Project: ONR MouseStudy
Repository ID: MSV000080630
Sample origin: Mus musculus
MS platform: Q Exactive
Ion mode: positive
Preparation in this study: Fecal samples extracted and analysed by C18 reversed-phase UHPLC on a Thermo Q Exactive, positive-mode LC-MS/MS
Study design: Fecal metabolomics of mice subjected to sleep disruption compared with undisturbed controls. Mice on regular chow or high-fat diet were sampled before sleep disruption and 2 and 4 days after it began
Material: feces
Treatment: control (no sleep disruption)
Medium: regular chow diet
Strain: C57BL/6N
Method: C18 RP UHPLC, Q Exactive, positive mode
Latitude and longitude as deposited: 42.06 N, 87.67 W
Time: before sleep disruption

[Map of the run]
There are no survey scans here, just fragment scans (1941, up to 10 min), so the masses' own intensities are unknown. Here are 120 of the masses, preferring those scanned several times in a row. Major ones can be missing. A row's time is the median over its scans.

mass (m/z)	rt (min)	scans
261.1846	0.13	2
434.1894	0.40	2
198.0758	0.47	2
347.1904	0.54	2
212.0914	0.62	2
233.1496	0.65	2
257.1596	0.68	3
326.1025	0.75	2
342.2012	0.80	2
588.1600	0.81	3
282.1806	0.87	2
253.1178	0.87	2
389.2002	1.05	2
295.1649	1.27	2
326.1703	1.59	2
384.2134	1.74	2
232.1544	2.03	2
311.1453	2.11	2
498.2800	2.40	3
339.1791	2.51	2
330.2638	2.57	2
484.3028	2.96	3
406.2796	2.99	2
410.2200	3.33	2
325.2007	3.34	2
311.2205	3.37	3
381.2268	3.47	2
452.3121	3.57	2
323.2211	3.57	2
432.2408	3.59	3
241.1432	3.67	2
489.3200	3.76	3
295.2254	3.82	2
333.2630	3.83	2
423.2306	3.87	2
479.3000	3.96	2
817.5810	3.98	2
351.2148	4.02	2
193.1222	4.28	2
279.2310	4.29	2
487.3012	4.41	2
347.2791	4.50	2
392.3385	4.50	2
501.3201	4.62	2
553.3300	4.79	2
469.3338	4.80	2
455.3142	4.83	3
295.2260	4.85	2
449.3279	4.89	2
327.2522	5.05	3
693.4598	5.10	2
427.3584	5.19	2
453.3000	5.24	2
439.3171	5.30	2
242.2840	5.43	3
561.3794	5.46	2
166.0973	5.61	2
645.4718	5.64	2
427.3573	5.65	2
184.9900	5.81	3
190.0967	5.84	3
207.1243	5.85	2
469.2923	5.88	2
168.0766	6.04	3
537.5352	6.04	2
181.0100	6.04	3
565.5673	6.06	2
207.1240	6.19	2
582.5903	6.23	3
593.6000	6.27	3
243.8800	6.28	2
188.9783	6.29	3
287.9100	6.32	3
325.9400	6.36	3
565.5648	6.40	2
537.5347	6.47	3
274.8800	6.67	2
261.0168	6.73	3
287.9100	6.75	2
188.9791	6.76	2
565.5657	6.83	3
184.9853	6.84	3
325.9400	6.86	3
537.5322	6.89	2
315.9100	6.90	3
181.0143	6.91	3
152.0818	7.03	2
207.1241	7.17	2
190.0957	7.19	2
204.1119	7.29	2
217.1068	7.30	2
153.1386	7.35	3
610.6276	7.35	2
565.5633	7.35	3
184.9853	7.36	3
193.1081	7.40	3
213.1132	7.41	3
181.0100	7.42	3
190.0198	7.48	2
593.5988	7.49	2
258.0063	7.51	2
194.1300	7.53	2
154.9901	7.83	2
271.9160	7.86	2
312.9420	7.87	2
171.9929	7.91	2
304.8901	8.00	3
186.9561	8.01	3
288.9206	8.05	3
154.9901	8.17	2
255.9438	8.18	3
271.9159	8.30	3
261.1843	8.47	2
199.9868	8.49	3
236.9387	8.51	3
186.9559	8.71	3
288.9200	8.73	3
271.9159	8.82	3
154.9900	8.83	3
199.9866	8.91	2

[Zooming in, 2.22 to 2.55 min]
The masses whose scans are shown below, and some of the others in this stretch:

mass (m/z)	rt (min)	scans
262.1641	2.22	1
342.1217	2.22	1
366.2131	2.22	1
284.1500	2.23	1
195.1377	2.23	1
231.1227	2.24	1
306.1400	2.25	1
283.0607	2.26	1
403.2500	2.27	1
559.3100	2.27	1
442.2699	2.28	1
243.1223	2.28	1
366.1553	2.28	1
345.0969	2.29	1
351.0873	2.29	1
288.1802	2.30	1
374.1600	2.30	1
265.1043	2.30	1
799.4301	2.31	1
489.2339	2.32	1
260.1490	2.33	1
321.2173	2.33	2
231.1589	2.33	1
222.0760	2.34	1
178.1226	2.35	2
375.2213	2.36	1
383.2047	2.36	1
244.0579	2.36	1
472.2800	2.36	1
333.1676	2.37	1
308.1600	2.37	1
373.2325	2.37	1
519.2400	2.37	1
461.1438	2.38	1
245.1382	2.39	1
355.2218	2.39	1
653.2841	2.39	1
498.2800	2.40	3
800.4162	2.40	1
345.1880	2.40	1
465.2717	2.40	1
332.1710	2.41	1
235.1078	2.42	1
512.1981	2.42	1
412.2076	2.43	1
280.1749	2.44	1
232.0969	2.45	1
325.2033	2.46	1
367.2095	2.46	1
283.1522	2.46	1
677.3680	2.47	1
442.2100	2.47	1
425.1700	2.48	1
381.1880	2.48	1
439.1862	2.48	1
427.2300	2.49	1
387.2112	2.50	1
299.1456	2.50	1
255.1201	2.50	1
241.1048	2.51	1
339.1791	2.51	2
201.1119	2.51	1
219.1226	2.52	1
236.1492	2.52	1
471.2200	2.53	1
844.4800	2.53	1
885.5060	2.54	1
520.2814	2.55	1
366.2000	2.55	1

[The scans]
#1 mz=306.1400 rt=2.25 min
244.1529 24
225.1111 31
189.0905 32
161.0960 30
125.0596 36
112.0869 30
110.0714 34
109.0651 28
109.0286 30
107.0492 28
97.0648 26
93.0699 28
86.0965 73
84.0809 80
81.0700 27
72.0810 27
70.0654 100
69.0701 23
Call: Small ions: 93.0699 C7H9+, 86.0965 C5H12N+, 84.0809 C5H10N+, 81.0700 C6H9+, 72.0810 C4H10N+, 70.0654 C4H8N+, 69.0701 C5H9+. Possible markers: 86.0965 (leucine or isoleucine immonium), 84.0809 (lysine or pipecolate immonium), 70.0654 (proline immonium).

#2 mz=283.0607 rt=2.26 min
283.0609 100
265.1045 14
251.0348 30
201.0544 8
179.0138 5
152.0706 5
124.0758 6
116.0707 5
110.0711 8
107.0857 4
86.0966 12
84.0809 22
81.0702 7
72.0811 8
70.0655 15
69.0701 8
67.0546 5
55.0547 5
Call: Mass differences fit CH4O to 251.0348. Small ions: 116.0707 C5H10NO2+, 86.0966 C5H12N+, 84.0809 C5H10N+, 81.0702 C6H9+, 72.0811 C4H10N+, 70.0655 C4H8N+, 69.0701 C5H9+, 67.0546 C5H7+, 55.0547 C4H7+. Possible markers: 86.0966 (leucine or isoleucine immonium), 84.0809 (lysine or pipecolate immonium), 70.0655 (proline immonium).

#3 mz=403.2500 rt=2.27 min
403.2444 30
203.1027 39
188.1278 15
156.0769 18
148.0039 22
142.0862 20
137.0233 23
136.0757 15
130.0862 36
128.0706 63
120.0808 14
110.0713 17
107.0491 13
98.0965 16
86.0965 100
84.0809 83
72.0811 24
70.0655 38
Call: Small ions: 120.0808 C8H10N+, 98.0965 C6H12N+, 86.0965 C5H12N+, 84.0809 C5H10N+, 72.0811 C4H10N+, 70.0655 C4H8N+. Possible markers: 86.0965 (leucine or isoleucine immonium), 84.0809 (lysine or pipecolate immonium), 70.0655 (proline immonium).

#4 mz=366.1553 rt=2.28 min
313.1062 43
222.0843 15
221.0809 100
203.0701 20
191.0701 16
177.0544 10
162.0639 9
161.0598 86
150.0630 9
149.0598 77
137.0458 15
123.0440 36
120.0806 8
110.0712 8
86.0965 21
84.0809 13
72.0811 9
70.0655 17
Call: Composition C18H24NO7+; not identified further.
Peak formulas, by exact mass: 123.0440: C7H7O2+ | 149.0598: C9H9O2+ | 161.0598: C10H9O2+ | 177.0544: C10H9O3+ | 191.0701: C11H11O3+ | 203.0701: C12H11O3+ | 221.0809: C12H13O4+ | 313.1062: C18H17O5+ (loss of 2 H2O + NH3)

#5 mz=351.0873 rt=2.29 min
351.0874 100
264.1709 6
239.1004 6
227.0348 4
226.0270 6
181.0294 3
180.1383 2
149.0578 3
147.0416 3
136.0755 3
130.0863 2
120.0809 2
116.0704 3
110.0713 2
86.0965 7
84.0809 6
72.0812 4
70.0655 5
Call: Small ions: 120.0809 C8H10N+, 116.0704 C5H10NO2+, 86.0965 C5H12N+, 84.0809 C5H10N+, 72.0812 C4H10N+, 70.0655 C4H8N+. Possible markers: 120.0809 (phenylalanine immonium), 86.0965 (leucine or isoleucine immonium), 84.0809 (lysine or pipecolate immonium).

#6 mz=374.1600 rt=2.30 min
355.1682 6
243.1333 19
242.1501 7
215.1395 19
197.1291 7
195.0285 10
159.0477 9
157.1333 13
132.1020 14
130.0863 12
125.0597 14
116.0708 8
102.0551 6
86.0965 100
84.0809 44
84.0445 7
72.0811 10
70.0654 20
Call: Small ions: 116.0708 C5H10NO2+, 102.0551 C4H8NO2+, 86.0965 C5H12N+, 84.0809 C5H10N+, 84.0445 C4H6NO+, 72.0811 C4H10N+, 70.0654 C4H8N+. Possible markers: 86.0965 (leucine or isoleucine immonium), 84.0809 (lysine or pipecolate immonium), 70.0654 (proline immonium).

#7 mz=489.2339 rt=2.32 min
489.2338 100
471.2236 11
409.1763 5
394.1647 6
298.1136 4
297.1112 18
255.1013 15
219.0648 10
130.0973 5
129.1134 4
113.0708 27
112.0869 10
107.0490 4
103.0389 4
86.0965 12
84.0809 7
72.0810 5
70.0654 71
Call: C24H33N4O7+; most likely C24H32N4O7 as [M+H]+. No structure assigned. A better scan would help confirm this.
Peak formulas, by exact mass: 70.0654: C4H8N+ | 72.0810: C4H10N+ | 84.0809: C5H10N+ | 86.0965: C5H12N+ | 103.0389: C4H7O3+ | 107.0490: C7H7O+ | 112.0869: C5H10N3+ | 113.0708: C5H9N2O+ | 129.1134: C5H13N4+ | 130.0973: C5H12N3O+ | 255.1013: C16H15O3+ | 297.1112: C18H17O4+ | 394.1647: C23H24NO5+ | 409.1763: C23H25N2O5+ | 471.2236: C24H31N4O6+ (loss of H2O) | 489.2338: precursor

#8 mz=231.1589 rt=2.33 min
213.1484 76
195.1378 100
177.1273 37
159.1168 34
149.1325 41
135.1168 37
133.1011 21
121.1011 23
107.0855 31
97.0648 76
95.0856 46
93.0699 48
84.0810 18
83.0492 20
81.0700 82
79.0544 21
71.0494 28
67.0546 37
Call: Mass differences fit H2O to 213.1484, 2 H2O to 195.1378, 3 H2O to 177.1273. Small ions: 95.0856 C7H11+, 84.0810 C5H10N+, 81.0700 C6H9+, 67.0546 C5H7+. Possible markers: 84.0810 (lysine or pipecolate immonium).

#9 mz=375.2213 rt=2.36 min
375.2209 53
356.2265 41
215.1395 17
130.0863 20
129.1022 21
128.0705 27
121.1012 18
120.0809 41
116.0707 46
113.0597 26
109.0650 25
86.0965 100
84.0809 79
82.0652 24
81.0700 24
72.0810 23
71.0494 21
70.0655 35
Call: Small ions: 120.0809 C8H10N+, 116.0707 C5H10NO2+, 86.0965 C5H12N+, 84.0809 C5H10N+, 82.0652 C5H8N+, 81.0700 C6H9+, 72.0810 C4H10N+, 70.0655 C4H8N+. Possible markers: 120.0809 (phenylalanine immonium), 86.0965 (leucine or isoleucine immonium), 84.0809 (lysine or pipecolate immonium).

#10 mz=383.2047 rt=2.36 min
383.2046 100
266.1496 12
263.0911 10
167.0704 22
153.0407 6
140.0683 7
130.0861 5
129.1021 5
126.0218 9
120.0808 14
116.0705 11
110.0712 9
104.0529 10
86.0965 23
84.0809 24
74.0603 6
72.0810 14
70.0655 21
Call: Small ions: 120.0808 C8H10N+, 116.0705 C5H10NO2+, 86.0965 C5H12N+, 84.0809 C5H10N+, 74.0603 C3H8NO+, 72.0810 C4H10N+, 70.0655 C4H8N+. Possible markers: 120.0808 (phenylalanine immonium), 86.0965 (leucine or isoleucine immonium), 84.0809 (lysine or pipecolate immonium).

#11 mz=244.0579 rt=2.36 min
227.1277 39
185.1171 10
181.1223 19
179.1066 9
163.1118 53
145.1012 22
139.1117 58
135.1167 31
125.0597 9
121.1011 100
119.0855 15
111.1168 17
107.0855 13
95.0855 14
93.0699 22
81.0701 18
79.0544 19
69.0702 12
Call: Composition C11H11NNaO4+; not identified further. Another ion of the same compound would help confirm this. Some main peaks are unassigned, so the spectrum may be mixed.

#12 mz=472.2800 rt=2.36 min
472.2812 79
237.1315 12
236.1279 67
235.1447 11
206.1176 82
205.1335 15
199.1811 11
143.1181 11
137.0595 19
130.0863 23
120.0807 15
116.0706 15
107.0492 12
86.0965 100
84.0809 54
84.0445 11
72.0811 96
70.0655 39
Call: C26H38N3O5+; most likely C26H37N3O5 as [M+H]+. No structure assigned. Class: Phenols. A better scan would help confirm this.
Peak formulas, by exact mass: 70.0655: C4H8N+ | 72.0811: C4H10N+ | 84.0445: C4H6NO+ | 84.0809: C5H10N+ | 86.0965: C5H12N+ | 107.0492: C7H7O+ | 116.0706: C5H10NO2+ | 120.0807: C8H10N+ | 130.0863: C6H12NO2+ | 137.0595: C8H9O2+ | 143.1181: C7H15N2O+ | 199.1811: C11H23N2O+ | 205.1335: C12H17N2O+ | 206.1176: C12H16NO2+ | 235.1447: C13H19N2O2+ | 236.1279: C13H18NO3+ | 472.2812: precursor
Structure candidates for C26H37N3O5 [M+H]+, most likely first: 0.11 COc1cc(CCC(=O)NCCCN(CCCCN)C(=O)CCc2ccc(O)cc2)ccc1O (in silico) | 0.04 COc1cc(CCC(=O)N(CCCCN)CCCNC(=O)CCc2ccc(O)cc2)ccc1O (in silico) | 0.85 not listed

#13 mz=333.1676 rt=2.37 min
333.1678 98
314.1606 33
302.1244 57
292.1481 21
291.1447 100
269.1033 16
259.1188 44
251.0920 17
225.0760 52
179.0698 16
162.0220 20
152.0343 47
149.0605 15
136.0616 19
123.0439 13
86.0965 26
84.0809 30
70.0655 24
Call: Mass differences fit CH5N to 302.1244. Small ions: 86.0965 C5H12N+, 84.0809 C5H10N+, 70.0655 C4H8N+. Possible markers: 86.0965 (leucine or isoleucine immonium), 84.0809 (lysine or pipecolate immonium), 70.0655 (proline immonium).

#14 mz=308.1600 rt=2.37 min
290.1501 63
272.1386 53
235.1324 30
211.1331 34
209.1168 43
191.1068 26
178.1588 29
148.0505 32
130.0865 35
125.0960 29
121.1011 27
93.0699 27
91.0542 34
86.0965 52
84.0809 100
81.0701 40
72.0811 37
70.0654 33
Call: Formula only (level 4): C15H21N3O4, [M+H]+.
Peak formulas, by exact mass: 70.0654: C4H8N+ | 72.0811: C4H10N+ | 81.0701: C6H9+ | 84.0809: C5H10N+ | 86.0965: C5H12N+ | 91.0542: C7H7+ | 93.0699: C7H9+ | 125.0960: C8H13O+ | 130.0865: C6H12NO2+ | 148.0505: C7H6N3O+ | 178.1588: C12H20N+ | 191.1068: C12H15O2+ | 209.1168: C12H17O3+ (loss of C3H5N3O) | 211.1331: C12H19O3+ (loss of C3H3N3O) | 235.1324: C14H19O3+ (loss of CH3N3O) | 272.1386: C15H18N3O2+ (loss of 2 H2O) | 290.1501: C15H20N3O3+ (loss of H2O)

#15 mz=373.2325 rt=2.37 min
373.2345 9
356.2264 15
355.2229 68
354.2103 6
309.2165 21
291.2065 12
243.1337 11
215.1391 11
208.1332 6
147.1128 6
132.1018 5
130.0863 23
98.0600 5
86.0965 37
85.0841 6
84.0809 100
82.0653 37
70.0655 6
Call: Ion formula probably C18H33N2O6+.
Peak formulas, by exact mass: 70.0655: C4H8N+ | 82.0653: C5H8N+ | 84.0809: C5H10N+ | 86.0965: C5H12N+ | 98.0600: C5H8NO+ | 130.0863: C6H12NO2+ | 132.1018: C6H14NO2+ | 147.1128: C6H15N2O2+ | 208.1332: C12H18NO2+ | 215.1391: C10H19N2O3+ | 243.1337: C11H19N2O4+ | 291.2065: C17H27N2O2+ | 309.2165: C17H29N2O3+ (loss of CH2O2 + H2O) | 355.2229: C18H31N2O5+ (loss of H2O) | 373.2345: precursor

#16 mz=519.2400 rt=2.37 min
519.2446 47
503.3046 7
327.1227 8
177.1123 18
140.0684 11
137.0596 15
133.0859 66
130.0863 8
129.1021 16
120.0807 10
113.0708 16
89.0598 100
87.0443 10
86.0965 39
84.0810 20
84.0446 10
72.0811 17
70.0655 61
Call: Ion formula probably C20H35N6O10+. This spectrum alone may not be enough to confirm it.
Peak formulas, by exact mass: 70.0655: C4H8N+ | 72.0811: C4H10N+ | 84.0446: C4H6NO+ | 84.0810: C5H10N+ | 86.0965: C5H12N+ | 87.0443: C4H7O2+ | 89.0598: C4H9O2+ | 113.0708: C5H9N2O+ | 120.0807: C8H10N+ | 129.1021: C6H13N2O+ | 130.0863: C6H12NO2+ | 137.0596: C8H9O2+ | 519.2446: precursor

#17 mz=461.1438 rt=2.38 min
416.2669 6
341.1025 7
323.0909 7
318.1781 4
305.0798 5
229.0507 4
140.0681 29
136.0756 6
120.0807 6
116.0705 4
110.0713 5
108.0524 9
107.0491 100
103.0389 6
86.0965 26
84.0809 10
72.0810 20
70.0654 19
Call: Small ions: 120.0807 C8H10N+, 103.0389 C4H7O3+, 86.0965 C5H12N+, 84.0809 C5H10N+, 72.0810 C4H10N+, 70.0654 C4H8N+. Possible markers: 86.0965 (leucine or isoleucine immonium), 70.0654 (proline immonium).

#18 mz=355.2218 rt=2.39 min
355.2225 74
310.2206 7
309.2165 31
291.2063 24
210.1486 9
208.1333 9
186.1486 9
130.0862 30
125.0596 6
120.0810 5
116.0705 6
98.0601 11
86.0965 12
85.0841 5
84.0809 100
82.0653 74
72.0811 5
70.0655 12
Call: Ion formula probably C18H31N2O5+. A better scan would help confirm this.
Peak formulas, by exact mass: 70.0655: C4H8N+ | 72.0811: C4H10N+ | 82.0653: C5H8N+ | 84.0809: C5H10N+ | 86.0965: C5H12N+ | 98.0601: C5H8NO+ | 116.0705: C5H10NO2+ | 120.0810: C8H10N+ | 125.0596: C7H9O2+ | 130.0862: C6H12NO2+ | 186.1486: C10H20NO2+ | 208.1333: C12H18NO2+ | 210.1486: C12H20NO2+ | 291.2063: C17H27N2O2+ (loss of CH2O2 + H2O) | 309.2165: C17H29N2O3+ (loss of CH2O2) | 355.2225: precursor

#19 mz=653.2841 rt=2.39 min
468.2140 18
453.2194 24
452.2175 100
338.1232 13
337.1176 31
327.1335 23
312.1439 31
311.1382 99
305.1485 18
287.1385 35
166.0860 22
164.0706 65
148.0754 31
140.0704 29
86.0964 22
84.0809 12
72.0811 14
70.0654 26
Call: Small ions: 86.0964 C5H12N+, 84.0809 C5H10N+, 72.0811 C4H10N+, 70.0654 C4H8N+. Possible markers: 86.0964 (leucine or isoleucine immonium), 70.0654 (proline immonium). Formula candidates: C38H41N2O8+, score 0.14.

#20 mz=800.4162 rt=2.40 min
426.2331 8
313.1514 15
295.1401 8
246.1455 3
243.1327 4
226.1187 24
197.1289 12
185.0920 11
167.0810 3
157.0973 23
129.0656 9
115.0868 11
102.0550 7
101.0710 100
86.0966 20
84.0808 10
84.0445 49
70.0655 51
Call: C34H58N9O13+; most likely C34H57N9O13 as [M+H]+. No structure assigned.
Peak formulas, by exact mass: 70.0655: C4H8N+ | 84.0445: C4H6NO+ | 84.0808: C5H10N+ | 86.0966: C5H12N+ | 101.0710: C4H9N2O+ | 102.0550: C4H8NO2+ | 115.0868: C5H11N2O+ | 129.0656: C5H9N2O2+ | 157.0973: C7H13N2O2+ | 185.0920: C8H13N2O3+ | 197.1289: C10H17N2O2+ | 226.1187: C10H16N3O3+

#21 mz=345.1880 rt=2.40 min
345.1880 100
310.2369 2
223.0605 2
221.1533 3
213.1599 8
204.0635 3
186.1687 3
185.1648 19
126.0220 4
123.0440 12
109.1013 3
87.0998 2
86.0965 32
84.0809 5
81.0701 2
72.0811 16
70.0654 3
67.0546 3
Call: Small ions: 109.1013 C8H13+, 86.0965 C5H12N+, 84.0809 C5H10N+, 81.0701 C6H9+, 72.0811 C4H10N+, 70.0654 C4H8N+, 67.0546 C5H7+. Possible markers: 86.0965 (leucine or isoleucine immonium), 84.0809 (lysine or pipecolate immonium).

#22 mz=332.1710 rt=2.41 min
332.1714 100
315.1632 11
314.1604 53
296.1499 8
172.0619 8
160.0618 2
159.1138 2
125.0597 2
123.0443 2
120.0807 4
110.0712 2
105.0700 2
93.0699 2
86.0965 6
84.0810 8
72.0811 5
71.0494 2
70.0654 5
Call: Mass differences fit H2O to 314.1604, 2 H2O to 296.1499. Small ions: 120.0807 C8H10N+, 86.0965 C5H12N+, 84.0810 C5H10N+, 72.0811 C4H10N+, 70.0654 C4H8N+.

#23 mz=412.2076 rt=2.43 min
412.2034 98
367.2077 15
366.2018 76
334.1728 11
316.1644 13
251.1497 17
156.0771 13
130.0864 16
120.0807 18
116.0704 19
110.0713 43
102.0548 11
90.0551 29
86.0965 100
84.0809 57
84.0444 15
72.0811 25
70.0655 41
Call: Mass differences fit CH2O2 to 366.2018. Formula candidates: C19H30N3O7+, score 0.70. Top candidate: [M+H]+ of C19H29N3O7. If C19H30N3O7+: assigned ions: 366.2018 C18H28N3O5+, 316.1644 C17H22N3O3+, 251.1497 C11H23O6+, 156.0771 C6H10N3O2+, 130.0864 C6H12NO2+, 120.0807 C8H10N+, 116.0704 C5H10NO2+, 110.0713 C5H8N3+, 102.0548 C4H8NO2+, 90.0551 C3H8NO2+, 86.0965 C5H12N+, 84.0809 C5H10N+, 84.0444 C4H6NO+, 72.0811 C4H10N+, 70.0655 C4H8N+.

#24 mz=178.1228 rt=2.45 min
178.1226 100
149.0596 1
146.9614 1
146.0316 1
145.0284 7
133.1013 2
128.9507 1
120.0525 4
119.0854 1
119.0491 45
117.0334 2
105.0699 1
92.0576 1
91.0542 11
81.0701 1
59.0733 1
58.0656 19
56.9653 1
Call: Composition C11H16NO+; not identified further.
Peak formulas, by exact mass: 58.0656: C3H8N+ | 91.0542: C7H7+ (loss of C4H9NO) | 119.0491: C8H7O+ (loss of C3H9N) | 178.1226: precursor
Structure candidates for C11H16NO [M]+, most likely first: 0.34 (3-formylphenyl)methyl-trimethylazanium, C[N+](C)(C)Cc1cccc(C=O)c1 | 0.27 (2-formylphenyl)methyl-trimethylazanium, C[N+](C)(C)Cc1ccccc1C=O | 0.16 trimethyl(phenacyl)azanium, C[N+](C)(C)CC(=O)c1ccccc1 | 0.04 (4-formylphenyl)methyl-trimethylazanium, C[N+](C)(C)Cc1ccc(C=O)cc1 | 0.19 not listed

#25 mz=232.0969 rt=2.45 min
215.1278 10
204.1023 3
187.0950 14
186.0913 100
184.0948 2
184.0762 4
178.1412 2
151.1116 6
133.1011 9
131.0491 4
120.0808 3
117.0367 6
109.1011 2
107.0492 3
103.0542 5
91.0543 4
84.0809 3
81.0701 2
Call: Composition C13H14NO3+; not identified further.
Peak formulas, by exact mass: 91.0543: C7H7+ | 103.0542: C8H7+ | 131.0491: C9H7O+ | 184.0762: C12H10NO+ (loss of CH4O2) | 186.0913: C12H12NO+ (loss of CH2O2)
Structure candidates for C13H13NO3 [M+H]+, most likely first: 0.08 O=C(O)C(Cc1ccccc1)N1CC=CC1=O (in silico) | 0.04 2-(furan-2-ylamino)-3-phenylpropanoic acid, O=C(O)C(Cc1ccccc1)Nc1ccco1 | 0.88 not listed

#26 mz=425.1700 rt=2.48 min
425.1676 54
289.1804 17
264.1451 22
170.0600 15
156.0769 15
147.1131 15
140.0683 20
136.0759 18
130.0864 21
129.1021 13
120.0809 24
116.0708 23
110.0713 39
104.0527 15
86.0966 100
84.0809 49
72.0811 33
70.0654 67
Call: Small ions: 120.0809 C8H10N+, 116.0708 C5H10NO2+, 86.0966 C5H12N+, 84.0809 C5H10N+, 72.0811 C4H10N+, 70.0654 C4H8N+. Possible markers: 120.0809 (phenylalanine immonium), 86.0966 (leucine or isoleucine immonium), 84.0809 (lysine or pipecolate immonium).

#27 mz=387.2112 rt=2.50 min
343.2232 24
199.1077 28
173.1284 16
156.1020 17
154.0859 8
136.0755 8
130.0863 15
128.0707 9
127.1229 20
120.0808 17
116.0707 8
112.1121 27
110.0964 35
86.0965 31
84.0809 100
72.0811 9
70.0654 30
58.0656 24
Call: Mass differences fit CO2 to 343.2232. Small ions: 127.1229 C7H15N2+, 120.0808 C8H10N+, 116.0707 C5H10NO2+, 112.1121 C7H14N+, 110.0964 C7H12N+, 86.0965 C5H12N+, 84.0809 C5H10N+, 72.0811 C4H10N+, 70.0654 C4H8N+, 58.0656 C3H8N+. Possible markers: 120.0808 (phenylalanine immonium), 86.0965 (leucine or isoleucine immonium), 84.0809 (lysine or pipecolate immonium). Formula candidates: C18H31N2O7+, score 0.14.

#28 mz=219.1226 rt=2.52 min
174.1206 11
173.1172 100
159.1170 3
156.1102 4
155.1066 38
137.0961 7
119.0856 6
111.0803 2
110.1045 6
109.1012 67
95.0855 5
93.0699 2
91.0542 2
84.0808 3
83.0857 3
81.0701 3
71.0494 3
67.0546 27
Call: C10H19O5+; most likely C10H18O5 as [M+H]+. No structure assigned.
Peak formulas, by exact mass: 67.0546: C5H7+ | 95.0855: C7H11+ | 109.1012: C8H13+ | 119.0856: C9H11+ | 137.0961: C9H13O+ | 155.1066: C9H15O2+ (loss of CH2O2 + H2O) | 173.1172: C9H17O3+ (loss of CH2O2)
Structure candidates for C10H18O5 [M+H]+, most likely first: 0.44 2-Hydroxydecanedioic acid, O=C(O)CCCCCCCC(O)C(=O)O | 0.56 not listed

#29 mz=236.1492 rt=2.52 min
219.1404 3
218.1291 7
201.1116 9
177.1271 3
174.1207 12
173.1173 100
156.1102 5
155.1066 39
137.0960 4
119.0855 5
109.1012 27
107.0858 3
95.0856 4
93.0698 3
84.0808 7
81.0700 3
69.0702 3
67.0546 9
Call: Appears at about the same time as scan 28, and together they fit one molecule, C10H18O5, as [M+H]+ there and [M+NH4]+ here. The ion is then C10H22NO5+.
Peak formulas, by exact mass: 67.0546: C5H7+ | 109.1012: C8H13+ | 119.0855: C9H11+ | 137.0960: C9H13O+ | 155.1066: C9H15O2+ | 173.1173: C9H17O3+ (loss of CH5NO2) | 201.1116: C10H17O4+ (loss of H2O + NH3)

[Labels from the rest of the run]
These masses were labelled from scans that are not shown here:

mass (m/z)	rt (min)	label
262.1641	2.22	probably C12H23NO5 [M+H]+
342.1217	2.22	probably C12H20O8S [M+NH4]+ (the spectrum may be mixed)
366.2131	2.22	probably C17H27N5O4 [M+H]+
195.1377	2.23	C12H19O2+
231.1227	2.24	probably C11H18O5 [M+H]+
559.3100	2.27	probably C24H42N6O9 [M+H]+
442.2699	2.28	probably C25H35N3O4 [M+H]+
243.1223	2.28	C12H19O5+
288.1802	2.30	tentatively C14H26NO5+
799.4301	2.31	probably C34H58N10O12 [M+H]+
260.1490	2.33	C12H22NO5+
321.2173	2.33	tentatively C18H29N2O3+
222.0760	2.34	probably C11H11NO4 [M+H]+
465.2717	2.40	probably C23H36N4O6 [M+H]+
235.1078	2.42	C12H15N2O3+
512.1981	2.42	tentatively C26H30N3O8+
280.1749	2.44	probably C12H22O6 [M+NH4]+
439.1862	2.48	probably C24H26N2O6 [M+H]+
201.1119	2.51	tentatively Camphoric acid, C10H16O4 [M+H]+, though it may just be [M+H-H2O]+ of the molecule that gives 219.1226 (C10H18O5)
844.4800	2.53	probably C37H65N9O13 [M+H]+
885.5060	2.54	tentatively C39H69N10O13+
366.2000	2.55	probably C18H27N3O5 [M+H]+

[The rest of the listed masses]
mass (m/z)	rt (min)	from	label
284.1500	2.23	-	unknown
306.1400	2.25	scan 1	unknown
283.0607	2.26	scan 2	unknown
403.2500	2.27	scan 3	unknown
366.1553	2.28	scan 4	C18H24NO7+
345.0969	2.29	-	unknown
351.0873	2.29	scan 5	unknown
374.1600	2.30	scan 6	unknown
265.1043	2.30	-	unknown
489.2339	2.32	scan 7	probably C24H32N4O7 [M+H]+
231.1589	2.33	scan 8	unknown
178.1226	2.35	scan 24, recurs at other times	C11H16NO+ (perhaps background, or a peak's tail)
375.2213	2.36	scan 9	unknown
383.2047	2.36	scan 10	unknown
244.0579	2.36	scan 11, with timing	probably [M+Na]+ of the molecule that gives 222.0760 (C11H11NO4)
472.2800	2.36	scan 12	probably C26H37N3O5 [M+H]+
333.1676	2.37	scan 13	unknown
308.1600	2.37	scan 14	probably C15H21N3O4 [M+H]+
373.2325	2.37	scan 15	tentatively C18H33N2O6+
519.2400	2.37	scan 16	tentatively C20H35N6O10+
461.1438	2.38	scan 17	unknown
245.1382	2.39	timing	probably [M+H-H2O]+ of the molecule that gives 280.1749 (C12H22O6)
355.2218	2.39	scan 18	tentatively C18H31N2O5+
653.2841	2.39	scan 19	unknown
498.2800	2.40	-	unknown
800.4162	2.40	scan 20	probably C34H57N9O13 [M+H]+
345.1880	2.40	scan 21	unknown
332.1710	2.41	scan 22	unknown
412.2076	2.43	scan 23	unknown
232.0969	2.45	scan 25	C13H14NO3+
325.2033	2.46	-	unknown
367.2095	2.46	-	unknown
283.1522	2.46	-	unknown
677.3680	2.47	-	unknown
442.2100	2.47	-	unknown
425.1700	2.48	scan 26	unknown
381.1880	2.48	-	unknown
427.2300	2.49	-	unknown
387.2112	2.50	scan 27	unknown
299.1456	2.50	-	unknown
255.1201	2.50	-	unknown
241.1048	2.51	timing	probably [M+Na]+ of the molecule that gives 219.1226 (C10H18O5)
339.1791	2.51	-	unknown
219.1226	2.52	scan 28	probably C10H18O5 [M+H]+
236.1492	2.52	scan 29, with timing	probably [M+NH4]+ of the molecule that gives 219.1226 (C10H18O5)
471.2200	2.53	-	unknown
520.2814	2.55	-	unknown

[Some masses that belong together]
- At 2.34 min, 2 masses probably come from one molecule, C11H11NO4: 222.0760 [M+H]+ and 244.0579 [M+Na]+.
- At 2.44 min, 2 masses probably come from one molecule, C12H22O6: 280.1749 [M+NH4]+ and 245.1382 [M+H-H2O]+.
- At 2.52 min, 3 masses probably come from one molecule, C10H18O5: 219.1226 [M+H]+, 241.1048 [M+Na]+ and 236.1492 [M+NH4]+.